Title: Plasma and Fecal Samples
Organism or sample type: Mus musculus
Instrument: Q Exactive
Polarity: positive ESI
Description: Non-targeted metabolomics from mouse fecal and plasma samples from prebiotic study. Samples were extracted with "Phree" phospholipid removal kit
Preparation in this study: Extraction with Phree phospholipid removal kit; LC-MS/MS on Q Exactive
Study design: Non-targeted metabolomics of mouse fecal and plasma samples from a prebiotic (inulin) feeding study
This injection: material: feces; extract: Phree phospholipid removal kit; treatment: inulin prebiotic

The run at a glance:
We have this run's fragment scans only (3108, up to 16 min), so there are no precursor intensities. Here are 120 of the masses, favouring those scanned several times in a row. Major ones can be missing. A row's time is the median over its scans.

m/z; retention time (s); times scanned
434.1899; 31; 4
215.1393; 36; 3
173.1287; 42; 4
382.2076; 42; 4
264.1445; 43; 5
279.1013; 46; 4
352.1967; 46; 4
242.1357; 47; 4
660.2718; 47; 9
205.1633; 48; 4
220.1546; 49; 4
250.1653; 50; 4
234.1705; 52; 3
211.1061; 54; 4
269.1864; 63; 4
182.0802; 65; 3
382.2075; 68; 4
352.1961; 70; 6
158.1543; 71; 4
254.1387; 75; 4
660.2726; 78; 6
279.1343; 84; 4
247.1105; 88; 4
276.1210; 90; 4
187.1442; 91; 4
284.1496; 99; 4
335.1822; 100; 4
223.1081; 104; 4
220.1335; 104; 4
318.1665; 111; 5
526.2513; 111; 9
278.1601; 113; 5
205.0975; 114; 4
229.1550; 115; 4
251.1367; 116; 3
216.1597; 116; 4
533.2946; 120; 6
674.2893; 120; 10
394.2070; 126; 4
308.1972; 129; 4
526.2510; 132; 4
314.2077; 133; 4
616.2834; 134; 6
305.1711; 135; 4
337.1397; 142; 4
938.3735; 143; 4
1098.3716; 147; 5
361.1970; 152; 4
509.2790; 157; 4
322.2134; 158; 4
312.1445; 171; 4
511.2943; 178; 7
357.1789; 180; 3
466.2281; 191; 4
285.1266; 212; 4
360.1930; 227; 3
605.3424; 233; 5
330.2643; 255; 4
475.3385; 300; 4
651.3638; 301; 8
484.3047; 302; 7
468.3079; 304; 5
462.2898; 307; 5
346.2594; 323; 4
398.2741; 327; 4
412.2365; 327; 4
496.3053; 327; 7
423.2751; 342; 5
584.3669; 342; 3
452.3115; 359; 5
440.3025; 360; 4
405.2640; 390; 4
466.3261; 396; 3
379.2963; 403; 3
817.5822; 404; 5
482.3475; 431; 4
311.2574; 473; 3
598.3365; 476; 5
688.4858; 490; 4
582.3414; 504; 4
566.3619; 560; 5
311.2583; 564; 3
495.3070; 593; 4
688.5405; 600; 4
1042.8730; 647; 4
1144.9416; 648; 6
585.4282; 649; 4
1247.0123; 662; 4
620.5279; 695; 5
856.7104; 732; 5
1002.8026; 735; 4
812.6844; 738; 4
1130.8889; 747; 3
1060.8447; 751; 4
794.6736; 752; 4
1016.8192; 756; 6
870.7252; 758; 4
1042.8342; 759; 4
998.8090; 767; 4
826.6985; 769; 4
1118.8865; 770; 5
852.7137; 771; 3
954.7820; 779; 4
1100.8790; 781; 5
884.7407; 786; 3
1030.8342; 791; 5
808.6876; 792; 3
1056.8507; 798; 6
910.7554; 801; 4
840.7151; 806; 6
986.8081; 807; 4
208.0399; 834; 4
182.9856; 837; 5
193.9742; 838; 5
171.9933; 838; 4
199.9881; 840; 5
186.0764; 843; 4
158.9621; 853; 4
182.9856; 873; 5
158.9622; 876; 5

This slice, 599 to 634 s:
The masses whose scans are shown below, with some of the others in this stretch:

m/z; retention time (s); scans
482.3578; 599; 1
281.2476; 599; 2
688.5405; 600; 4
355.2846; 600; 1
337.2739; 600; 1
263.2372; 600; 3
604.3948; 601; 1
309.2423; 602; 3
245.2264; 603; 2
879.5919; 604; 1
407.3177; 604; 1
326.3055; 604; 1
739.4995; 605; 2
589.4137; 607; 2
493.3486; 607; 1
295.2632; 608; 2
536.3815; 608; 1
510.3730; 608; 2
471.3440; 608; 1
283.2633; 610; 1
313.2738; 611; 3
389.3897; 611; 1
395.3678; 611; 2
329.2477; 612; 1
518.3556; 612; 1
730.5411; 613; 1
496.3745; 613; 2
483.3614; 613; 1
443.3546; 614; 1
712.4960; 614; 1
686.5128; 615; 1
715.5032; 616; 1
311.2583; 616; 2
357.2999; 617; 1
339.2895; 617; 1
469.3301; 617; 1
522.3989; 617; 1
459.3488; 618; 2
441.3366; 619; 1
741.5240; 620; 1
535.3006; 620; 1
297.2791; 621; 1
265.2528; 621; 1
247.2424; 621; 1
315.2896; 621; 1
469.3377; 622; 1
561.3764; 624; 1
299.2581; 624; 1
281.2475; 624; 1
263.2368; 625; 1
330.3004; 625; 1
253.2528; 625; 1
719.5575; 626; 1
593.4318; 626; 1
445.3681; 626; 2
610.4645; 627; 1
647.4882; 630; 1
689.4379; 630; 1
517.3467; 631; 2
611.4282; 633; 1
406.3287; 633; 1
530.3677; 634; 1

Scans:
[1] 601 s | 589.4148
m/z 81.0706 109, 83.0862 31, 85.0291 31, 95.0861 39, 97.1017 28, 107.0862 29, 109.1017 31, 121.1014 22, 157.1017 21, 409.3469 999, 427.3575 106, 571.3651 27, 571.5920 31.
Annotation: Low-mass fragments fit 81.0706 C6H9+. Candidate ion formulas, none certain: C32H61O7S+ 0.32.

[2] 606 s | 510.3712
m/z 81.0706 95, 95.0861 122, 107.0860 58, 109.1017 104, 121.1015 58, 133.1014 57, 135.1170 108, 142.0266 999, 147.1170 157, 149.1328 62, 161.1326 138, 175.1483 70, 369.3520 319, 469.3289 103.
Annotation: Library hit: CC(C)CCCC(C)C1CCC2C3CC=C4CC(OP(=O)(O)OCCN)CCC4(C)C3CCC12C; C29H52NO4P; [M+H]+.
Assigned peaks:
369.3520: C27H45+ from *C1CCC2(C)C(=CCC3C2CCC2(C)C(C(C)CCCC(C)C)CCC32)C1
175.1483: C13H19+
161.1326: C12H17+
149.1328: C11H17+
147.1170: C11H15+
142.0266: C2H9NO4P+
135.1170: C10H15+
133.1014: C10H13+
121.1015: C9H13+
109.1017: C8H13+
107.0860: C8H11+
95.0861: C7H11+
81.0706: C6H9+

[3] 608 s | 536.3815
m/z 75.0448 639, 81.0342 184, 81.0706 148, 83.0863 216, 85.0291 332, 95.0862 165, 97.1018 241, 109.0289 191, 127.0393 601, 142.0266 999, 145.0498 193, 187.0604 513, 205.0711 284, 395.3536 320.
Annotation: Low-mass fragments fit 127.0393 C6H7O3+, 109.0289 C6H5O2+, 97.1018 C7H13+, 95.0862 C7H11+, 85.0291 C4H5O2+, 83.0863 C6H11+, 81.0706 C6H9+, 81.0342 C5H5O+, 75.0448 C3H7O2+.

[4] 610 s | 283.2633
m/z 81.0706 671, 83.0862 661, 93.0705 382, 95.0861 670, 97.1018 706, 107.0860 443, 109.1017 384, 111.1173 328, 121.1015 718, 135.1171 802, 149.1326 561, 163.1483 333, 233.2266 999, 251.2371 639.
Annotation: Ion formula C18H35O2+; adduct and structure open.
Assigned peaks:
251.2371: C17H31O+ (loss of CH4O)
233.2266: C17H29+
149.1326: C11H17+
135.1171: C10H15+
121.1015: C9H13+
111.1173: C8H15+
109.1017: C8H13+
107.0860: C8H11+
97.1018: C7H13+
95.0861: C7H11+
93.0705: C7H9+
83.0862: C6H11+
81.0706: C6H9+

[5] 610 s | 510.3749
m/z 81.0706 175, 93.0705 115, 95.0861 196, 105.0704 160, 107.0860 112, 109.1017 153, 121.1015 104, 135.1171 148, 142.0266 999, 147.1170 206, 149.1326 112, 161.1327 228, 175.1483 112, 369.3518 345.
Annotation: Low-mass fragments fit 161.1327 C12H17+, 149.1326 C11H17+, 147.1170 C11H15+, 135.1171 C10H15+, 121.1015 C9H13+, 109.1017 C8H13+, 107.0860 C8H11+, 105.0704 C8H9+, 95.0861 C7H11+, 93.0705 C7H9+, 81.0706 C6H9+.

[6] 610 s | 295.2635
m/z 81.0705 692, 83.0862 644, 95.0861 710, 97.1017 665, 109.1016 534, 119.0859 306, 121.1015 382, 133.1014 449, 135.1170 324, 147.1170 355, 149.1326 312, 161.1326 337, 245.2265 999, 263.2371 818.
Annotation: C19H35O2+; most likely C19H34O2 as [M+H]+. No structure assigned. Class: Fatty Acyls.
Assigned peaks:
263.2371: C18H31O+ (loss of CH4O)
245.2265: C18H29+
161.1326: C12H17+
149.1326: C11H17+
147.1170: C11H15+
135.1170: C10H15+
133.1014: C10H13+
121.1015: C9H13+
119.0859: C9H11+
109.1016: C8H13+
97.1017: C7H13+
95.0861: C7H11+
83.0862: C6H11+
81.0705: C6H9+

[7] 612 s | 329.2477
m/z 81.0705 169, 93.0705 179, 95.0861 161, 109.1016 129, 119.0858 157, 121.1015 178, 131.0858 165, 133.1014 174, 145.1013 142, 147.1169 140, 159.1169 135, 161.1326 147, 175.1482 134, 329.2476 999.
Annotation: Ion formula C22H33O2+; adduct and structure open. Class: Fatty Acyls.
Assigned peaks:
329.2476: C22H33O2+ (precursor)
175.1482: C13H19+
161.1326: C12H17+
159.1169: C12H15+
147.1169: C11H15+
145.1013: C11H13+
133.1014: C10H13+
131.0858: C10H11+
121.1015: C9H13+
119.0858: C9H11+
109.1016: C8H13+
95.0861: C7H11+
93.0705: C7H9+
81.0705: C6H9+

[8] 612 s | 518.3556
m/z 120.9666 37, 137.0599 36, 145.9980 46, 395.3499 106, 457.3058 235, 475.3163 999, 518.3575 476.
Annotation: Probably LPE O-20:0, C25H54NO6P, as [M+Na]+.
Assigned peaks:
518.3575: C25H54NNaO6P+ (precursor)
475.3163: C23H49NaO6P+ (loss of C2H5N)
457.3058: C23H47NaO5P+ (loss of C2H7NO)
395.3499: C23H48NaO3+
145.9980: C2H6NNaO3P+

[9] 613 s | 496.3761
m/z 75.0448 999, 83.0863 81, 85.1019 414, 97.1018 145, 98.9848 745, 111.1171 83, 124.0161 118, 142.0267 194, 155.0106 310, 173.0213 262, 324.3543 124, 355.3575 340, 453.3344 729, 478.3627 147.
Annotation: Elutes with scan 8, and together they fit one molecule, C25H54NO6P, as [M+Na]+ there and [M+H]+ here. A weak lead: LPE O-20:0, C25H54NO6P, [M+H]+.
Assigned peaks:
453.3344: C23H50O6P+ (loss of C2H5N)
355.3575: C23H47O2+
173.0213: C3H10O6P+
155.0106: C3H8O5P+
142.0267: C2H9NO4P+
124.0161: C2H7NO3P+
111.1171: C8H15+
98.9848: H4O4P+
97.1018: C7H13+
85.1019: C6H13+
83.0863: C6H11+
75.0448: C3H7O2+

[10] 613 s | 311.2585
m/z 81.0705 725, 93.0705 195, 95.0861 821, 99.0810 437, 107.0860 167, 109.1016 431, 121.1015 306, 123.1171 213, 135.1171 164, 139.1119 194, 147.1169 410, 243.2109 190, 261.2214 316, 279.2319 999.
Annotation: A weak lead: FA 18:2;O methyl ester, C19H34O3, [M+H]+.
Assigned peaks:
279.2319: C18H31O2+ (loss of CH4O)
261.2214: C18H29O+
243.2109: C18H27+
147.1169: C11H15+
139.1119: C9H15O+
135.1171: C10H15+
123.1171: C9H15+
121.1015: C9H13+
109.1016: C8H13+
107.0860: C8H11+
99.0810: C6H11O+
95.0861: C7H11+
93.0705: C7H9+
81.0705: C6H9+

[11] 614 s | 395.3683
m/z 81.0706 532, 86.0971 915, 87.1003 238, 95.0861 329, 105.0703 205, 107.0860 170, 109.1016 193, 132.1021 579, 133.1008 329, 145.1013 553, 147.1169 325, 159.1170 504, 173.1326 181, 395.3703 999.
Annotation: Low-mass fragments fit 173.1326 C13H17+, 159.1170 C12H15+, 147.1169 C11H15+, 145.1013 C11H13+, 133.1008 C10H13+, 132.1021 C6H14NO2+, 109.1016 C8H13+, 107.0860 C8H11+, 105.0703 C8H9+, 95.0861 C7H11+, 86.0971 C5H12N+, 81.0706 C6H9+. Possible markers: 86.0971 (leucine or isoleucine immonium).

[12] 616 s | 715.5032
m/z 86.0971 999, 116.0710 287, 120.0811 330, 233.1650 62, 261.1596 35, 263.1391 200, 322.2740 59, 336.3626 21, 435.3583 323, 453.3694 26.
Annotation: C40H67N4O7+; most likely C40H66N4O7 as [M+H]+. No structure assigned. Class: Polypeptides.
Assigned peaks:
435.3583: C26H47N2O3+
322.2740: C20H36NO2+
263.1391: C14H19N2O3+
233.1650: C14H21N2O+
120.0811: C8H10N+
116.0710: C5H10NO2+
86.0971: C5H12N+

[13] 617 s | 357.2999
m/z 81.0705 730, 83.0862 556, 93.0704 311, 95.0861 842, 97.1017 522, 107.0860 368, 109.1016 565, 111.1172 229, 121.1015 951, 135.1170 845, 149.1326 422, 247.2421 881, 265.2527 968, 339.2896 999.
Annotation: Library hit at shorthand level: MG 18:1 | C21H40O4 | [M+H]+.
Assigned peaks:
339.2896: C21H39O3+ (loss of H2O)
265.2527: C18H33O+ (loss of C3H8O3)
247.2421: C18H31+
149.1326: C11H17+
135.1170: C10H15+
121.1015: C9H13+
111.1172: C8H15+
109.1016: C8H13+
107.0860: C8H11+
97.1017: C7H13+
95.0861: C7H11+
93.0704: C7H9+
83.0862: C6H11+
81.0705: C6H9+

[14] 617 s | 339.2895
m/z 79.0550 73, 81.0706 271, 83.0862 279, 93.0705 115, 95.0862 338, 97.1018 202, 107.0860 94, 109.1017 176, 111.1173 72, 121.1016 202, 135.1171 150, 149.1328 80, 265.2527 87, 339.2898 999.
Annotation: Elutes with scan 13, and together they fit one molecule, C21H40O4, as [M+H]+ there and [M+H-H2O]+ here. The ion is then C21H39O3+.
Assigned peaks:
339.2898: C21H39O3+ (precursor)
265.2527: C18H33O+ (loss of C3H6O2)
149.1328: C11H17+
135.1171: C10H15+
121.1016: C9H13+
111.1173: C8H15+
109.1017: C8H13+
107.0860: C8H11+
97.1018: C7H13+
95.0862: C7H11+
93.0705: C7H9+
83.0862: C6H11+
81.0706: C6H9+
79.0550: C6H7+

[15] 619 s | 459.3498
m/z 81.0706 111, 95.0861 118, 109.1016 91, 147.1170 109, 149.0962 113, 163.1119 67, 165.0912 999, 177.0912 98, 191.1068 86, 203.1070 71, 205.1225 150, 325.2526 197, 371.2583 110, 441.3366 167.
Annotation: C29H47O4+; most likely C29H46O4 as [M+H]+. No structure assigned. Class: Prenol lipids.
Assigned peaks:
441.3366: C29H45O3+ (loss of H2O)
371.2583: C24H35O3+ (loss of C5H12O)
325.2526: C23H33O+
205.1225: C13H17O2+
203.1070: C13H15O2+
191.1068: C12H15O2+
177.0912: C11H13O2+
165.0912: C10H13O2+
163.1119: C11H15O+
149.0962: C10H13O+
147.1170: C11H15+
109.1016: C8H13+
95.0861: C7H11+
81.0706: C6H9+
Structure candidates for C29H46O4 [M+H]+, most likely first:
CC(=CCCC(C)CCCC(C)CCCC1(C)CCc2c(C)c(O)c(C)c(C)c2O1)C(=O)O (in silico): 14%
Cc1c(C)c2c(c(C=O)c1O)CCC(C)(C(=O)CCC(C)CCCC(C)CCCC(C)C)O2: 10%
something else: 76%

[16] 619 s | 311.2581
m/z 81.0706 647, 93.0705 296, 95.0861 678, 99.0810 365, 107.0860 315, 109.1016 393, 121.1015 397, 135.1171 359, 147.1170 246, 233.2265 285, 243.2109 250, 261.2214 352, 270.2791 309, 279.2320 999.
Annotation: Ion formula C19H35O3+; adduct and structure open.
Assigned peaks:
279.2320: C18H31O2+ (loss of CH4O)
261.2214: C18H29O+
243.2109: C18H27+
233.2265: C17H29+ (loss of C2H6O3)
147.1170: C11H15+
135.1171: C10H15+
121.1015: C9H13+
109.1016: C8H13+
107.0860: C8H11+
99.0810: C6H11O+
95.0861: C7H11+
93.0705: C7H9+
81.0706: C6H9+

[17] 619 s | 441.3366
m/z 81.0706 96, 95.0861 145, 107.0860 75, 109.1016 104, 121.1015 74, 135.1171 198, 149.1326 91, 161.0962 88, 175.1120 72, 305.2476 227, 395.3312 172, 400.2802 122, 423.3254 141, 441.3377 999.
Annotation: Appears at about the same time as scan 15, and the two masses fit one molecule, C29H46O4, as [M+H]+ there and [M+H-H2O]+ here. So this ion is probably C29H45O3+.
Assigned peaks:
441.3377: C29H45O3+ (precursor)
423.3254: C29H43O2+ (loss of H2O)
305.2476: C20H33O2+
175.1120: C12H15O+
161.0962: C11H13O+
149.1326: C11H17+
135.1171: C10H15+
121.1015: C9H13+
109.1016: C8H13+
107.0860: C8H11+
95.0861: C7H11+
81.0706: C6H9+

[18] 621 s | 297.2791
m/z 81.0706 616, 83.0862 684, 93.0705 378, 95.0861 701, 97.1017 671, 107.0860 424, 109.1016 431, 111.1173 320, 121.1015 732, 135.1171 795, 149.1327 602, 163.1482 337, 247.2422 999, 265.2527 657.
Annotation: Ion formula C19H37O2+; adduct and structure open. Class: Fatty Acyls.
Assigned peaks:
265.2527: C18H33O+ (loss of CH4O)
247.2422: C18H31+
163.1482: C12H19+
149.1327: C11H17+
135.1171: C10H15+
121.1015: C9H13+
111.1173: C8H15+
109.1016: C8H13+
107.0860: C8H11+
97.1017: C7H13+
95.0861: C7H11+
93.0705: C7H9+
83.0862: C6H11+
81.0706: C6H9+

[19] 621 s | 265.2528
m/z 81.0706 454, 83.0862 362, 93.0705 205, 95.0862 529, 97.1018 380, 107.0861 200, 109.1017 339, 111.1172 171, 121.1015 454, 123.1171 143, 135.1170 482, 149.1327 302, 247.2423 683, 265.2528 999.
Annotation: Ion formula C18H33O+; adduct and structure open. Class: Fatty Acyls.
Assigned peaks:
265.2528: C18H33O+ (precursor)
247.2423: C18H31+ (loss of H2O)
149.1327: C11H17+
135.1170: C10H15+
123.1171: C9H15+
121.1015: C9H13+
111.1172: C8H15+
109.1017: C8H13+
107.0861: C8H11+
97.1018: C7H13+
95.0862: C7H11+
93.0705: C7H9+
83.0862: C6H11+
81.0706: C6H9+

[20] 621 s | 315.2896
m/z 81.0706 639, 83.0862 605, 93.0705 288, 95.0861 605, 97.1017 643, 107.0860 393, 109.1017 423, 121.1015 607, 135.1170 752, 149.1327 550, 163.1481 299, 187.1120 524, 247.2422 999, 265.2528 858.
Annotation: C19H39O3+; most likely C19H38O3 as [M+H]+. No structure assigned. Class: Fatty Acyls.
Assigned peaks:
265.2528: C18H33O+
247.2422: C18H31+
163.1481: C12H19+
149.1327: C11H17+
135.1170: C10H15+
121.1015: C9H13+
109.1017: C8H13+
107.0860: C8H11+
97.1017: C7H13+
95.0861: C7H11+
93.0705: C7H9+
83.0862: C6H11+
81.0706: C6H9+

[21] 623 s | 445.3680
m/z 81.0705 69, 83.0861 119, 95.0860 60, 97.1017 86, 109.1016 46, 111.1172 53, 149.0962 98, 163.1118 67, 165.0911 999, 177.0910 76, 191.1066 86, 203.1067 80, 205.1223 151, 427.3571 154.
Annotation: Ion formula C29H49O3+; adduct and structure open. Class: Prenol lipids.
Assigned peaks:
427.3571: C29H47O2+ (loss of H2O)
205.1223: C13H17O2+
203.1067: C13H15O2+
191.1066: C12H15O2+
177.0910: C11H13O2+
165.0911: C10H13O2+
163.1118: C11H15O+
149.0962: C10H13O+
111.1172: C8H15+
109.1016: C8H13+
97.1017: C7H13+
95.0860: C7H11+
83.0861: C6H11+
81.0705: C6H9+

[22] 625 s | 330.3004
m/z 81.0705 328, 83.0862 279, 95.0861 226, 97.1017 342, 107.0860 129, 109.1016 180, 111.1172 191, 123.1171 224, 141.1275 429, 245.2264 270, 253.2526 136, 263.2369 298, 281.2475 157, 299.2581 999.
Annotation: Ion formula C19H40NO3+; adduct and structure open. Class: Fatty Acyls.
Assigned peaks:
299.2581: C18H35O3+ (loss of CH5N)
281.2475: C18H33O2+
263.2369: C18H31O+
253.2526: C17H33O+ (loss of C2H7NO2)
245.2264: C18H29+
141.1275: C9H17O+
123.1171: C9H15+
111.1172: C8H15+
109.1016: C8H13+
107.0860: C8H11+
97.1017: C7H13+
95.0861: C7H11+
83.0862: C6H11+
81.0705: C6H9+

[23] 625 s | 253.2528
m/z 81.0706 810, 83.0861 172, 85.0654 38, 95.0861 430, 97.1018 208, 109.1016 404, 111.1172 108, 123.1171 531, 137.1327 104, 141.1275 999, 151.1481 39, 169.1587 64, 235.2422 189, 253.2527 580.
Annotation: Ion formula C17H33O+; adduct and structure open.
Assigned peaks:
253.2527: C17H33O+ (precursor)
235.2422: C17H31+ (loss of H2O)
169.1587: C11H21O+ (loss of C6H12)
141.1275: C9H17O+
137.1327: C10H17+
123.1171: C9H15+
111.1172: C8H15+
109.1016: C8H13+
97.1018: C7H13+
95.0861: C7H11+
83.0861: C6H11+
81.0706: C6H9+

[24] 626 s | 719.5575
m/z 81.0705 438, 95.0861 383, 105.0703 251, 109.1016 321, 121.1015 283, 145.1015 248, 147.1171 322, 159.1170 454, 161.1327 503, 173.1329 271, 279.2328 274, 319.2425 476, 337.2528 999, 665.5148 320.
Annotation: Candidate ion formulas, none certain: C40H80O8P+ 0.59. If right, neutral C40H79O8P, [M+H]+. Assuming C40H80O8P+: fragments: 665.5148 C36H74O8P+, 337.2528 C24H33O+, 319.2425 C24H31+, 279.2328 C18H31O2+, 173.1329 C13H17+, 161.1327 C12H17+, 159.1170 C12H15+, 147.1171 C11H15+, 145.1015 C11H13+, 121.1015 C9H13+, 109.1016 C8H13+, 105.0703 C8H9+, 95.0861 C7H11+, 81.0705 C6H9+.

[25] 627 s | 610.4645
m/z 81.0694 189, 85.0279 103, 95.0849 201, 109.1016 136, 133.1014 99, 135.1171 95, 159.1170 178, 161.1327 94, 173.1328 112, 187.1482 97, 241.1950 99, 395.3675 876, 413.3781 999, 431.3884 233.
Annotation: C35H64NO7+; most likely C35H60O7 as [M+NH4]+. No structure assigned. Class: Steroids and steroid derivatives.
Assigned peaks:
431.3884: C29H51O2+
413.3781: C29H49O+
241.1950: C18H25+
187.1482: C14H19+
173.1328: C13H17+
161.1327: C12H17+
159.1170: C12H15+
135.1171: C10H15+
133.1014: C10H13+
109.1016: C8H13+
95.0849: C7H11+
85.0279: C4H5O2+
81.0694: C6H9+
Structure candidates for C35H60O7 [M+NH4]+, most likely first:
CCC(CCC(C)C1CCC2C3C(O)C=C4CC(OC5OC(CO)C(O)C(O)C5O)CCC4(C)C3CCC12C)C(C)C: 26%
something else: 74%

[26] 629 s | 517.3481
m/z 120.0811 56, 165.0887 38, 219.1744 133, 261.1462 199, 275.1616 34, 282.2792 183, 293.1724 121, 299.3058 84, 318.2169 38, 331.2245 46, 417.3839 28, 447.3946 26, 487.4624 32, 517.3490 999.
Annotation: Low-mass fragments fit 120.0811 C8H10N+. Possible markers: 120.0811 (phenylalanine immonium). Candidate ion formulas, none certain: C26H49N2O8+ 0.29.

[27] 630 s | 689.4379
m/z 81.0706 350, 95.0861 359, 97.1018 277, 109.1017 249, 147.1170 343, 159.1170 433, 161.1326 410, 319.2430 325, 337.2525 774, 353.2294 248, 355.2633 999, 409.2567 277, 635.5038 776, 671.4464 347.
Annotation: Low-mass fragments fit 161.1326 C12H17+, 159.1170 C12H15+, 147.1170 C11H15+, 109.1017 C8H13+, 97.1018 C7H13+, 95.0861 C7H11+, 81.0706 C6H9+.

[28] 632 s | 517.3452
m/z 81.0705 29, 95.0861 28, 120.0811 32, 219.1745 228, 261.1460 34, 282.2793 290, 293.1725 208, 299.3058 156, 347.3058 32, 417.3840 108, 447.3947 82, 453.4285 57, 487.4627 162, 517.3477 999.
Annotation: Low-mass fragments fit 120.0811 C8H10N+, 95.0861 C7H11+, 81.0705 C6H9+.

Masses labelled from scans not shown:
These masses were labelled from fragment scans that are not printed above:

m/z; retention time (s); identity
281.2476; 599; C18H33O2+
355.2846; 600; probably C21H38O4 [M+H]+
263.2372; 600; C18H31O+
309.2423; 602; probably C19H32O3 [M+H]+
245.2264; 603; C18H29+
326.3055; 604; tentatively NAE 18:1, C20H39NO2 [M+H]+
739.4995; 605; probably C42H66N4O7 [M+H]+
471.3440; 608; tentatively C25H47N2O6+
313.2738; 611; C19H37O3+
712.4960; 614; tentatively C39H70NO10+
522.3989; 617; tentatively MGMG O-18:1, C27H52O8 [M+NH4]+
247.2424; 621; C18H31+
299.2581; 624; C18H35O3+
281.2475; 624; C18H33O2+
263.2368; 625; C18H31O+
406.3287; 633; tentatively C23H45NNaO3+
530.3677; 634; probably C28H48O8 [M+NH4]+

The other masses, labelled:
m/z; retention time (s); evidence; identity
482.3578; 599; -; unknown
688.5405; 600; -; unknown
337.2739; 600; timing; probably [M+H-H2O]+ of the molecule that gives 355.2846 (C21H38O4)
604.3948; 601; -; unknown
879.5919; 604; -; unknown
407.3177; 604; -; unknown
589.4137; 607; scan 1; unknown
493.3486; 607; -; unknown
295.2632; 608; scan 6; probably C19H34O2 [M+H]+
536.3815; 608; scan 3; unknown
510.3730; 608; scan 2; putatively CC(C)CCCC(C)C1CCC2C3CC=C4CC(OP(=O)(O)OCCN)CCC4(C)C3CCC12C, C29H52NO4P [M+H]+
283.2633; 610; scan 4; C18H35O2+
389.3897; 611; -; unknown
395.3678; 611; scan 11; unknown
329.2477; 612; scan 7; C22H33O2+
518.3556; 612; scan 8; likely LPE O-20:0, C25H54NO6P [M+Na]+
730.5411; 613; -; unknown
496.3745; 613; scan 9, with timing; probably [M+H]+ of the molecule that gives 518.3556 (likely LPE O-20:0)
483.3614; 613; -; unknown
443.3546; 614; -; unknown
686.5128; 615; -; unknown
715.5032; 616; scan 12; probably C40H66N4O7 [M+H]+
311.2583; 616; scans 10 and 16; tentatively FA 18:2;O methyl ester, C19H34O3 [M+H]+
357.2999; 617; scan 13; putatively MG 18:1, C21H40O4 [M+H]+
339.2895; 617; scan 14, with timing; probably [M+H-H2O]+ of the molecule that gives 357.2999 (putatively MG 18:1)
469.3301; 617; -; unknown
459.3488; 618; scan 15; probably C29H46O4 [M+H]+
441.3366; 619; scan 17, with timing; probably [M+H-H2O]+ of the molecule that gives 459.3488 (C29H46O4)
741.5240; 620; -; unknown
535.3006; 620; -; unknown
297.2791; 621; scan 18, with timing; probably [M+H-H2O]+ of the molecule that gives 315.2896 (C19H38O3)
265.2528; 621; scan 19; C18H33O+
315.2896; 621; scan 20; probably C19H38O3 [M+H]+
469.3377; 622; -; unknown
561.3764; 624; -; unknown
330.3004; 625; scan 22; C19H40NO3+
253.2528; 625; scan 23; C17H33O+
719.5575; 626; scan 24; unknown
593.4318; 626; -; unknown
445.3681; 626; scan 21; C29H49O3+
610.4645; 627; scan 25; probably C35H60O7 [M+NH4]+
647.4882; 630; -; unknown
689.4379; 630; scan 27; unknown
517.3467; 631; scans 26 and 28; unknown
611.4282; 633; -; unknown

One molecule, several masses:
- At 600 s, 2 masses probably come from one molecule, C21H38O4: 355.2846 [M+H]+ and 337.2739 [M+H-H2O]+.
- At 612 s, 2 masses probably come from one molecule, likely LPE O-20:0 (C25H54NO6P): 518.3556 [M+Na]+ and 496.3745 [M+H]+.
- At 617 s, 2 masses probably come from one molecule, putatively MG 18:1 (C21H40O4): 357.2999 [M+H]+ and 339.2895 [M+H-H2O]+.
- At 618 s, 2 masses probably come from one molecule, C29H46O4: 459.3488 [M+H]+ and 441.3366 [M+H-H2O]+.
- At 621 s, 2 masses probably come from one molecule, C19H38O3: 315.2896 [M+H]+ and 297.2791 [M+H-H2O]+.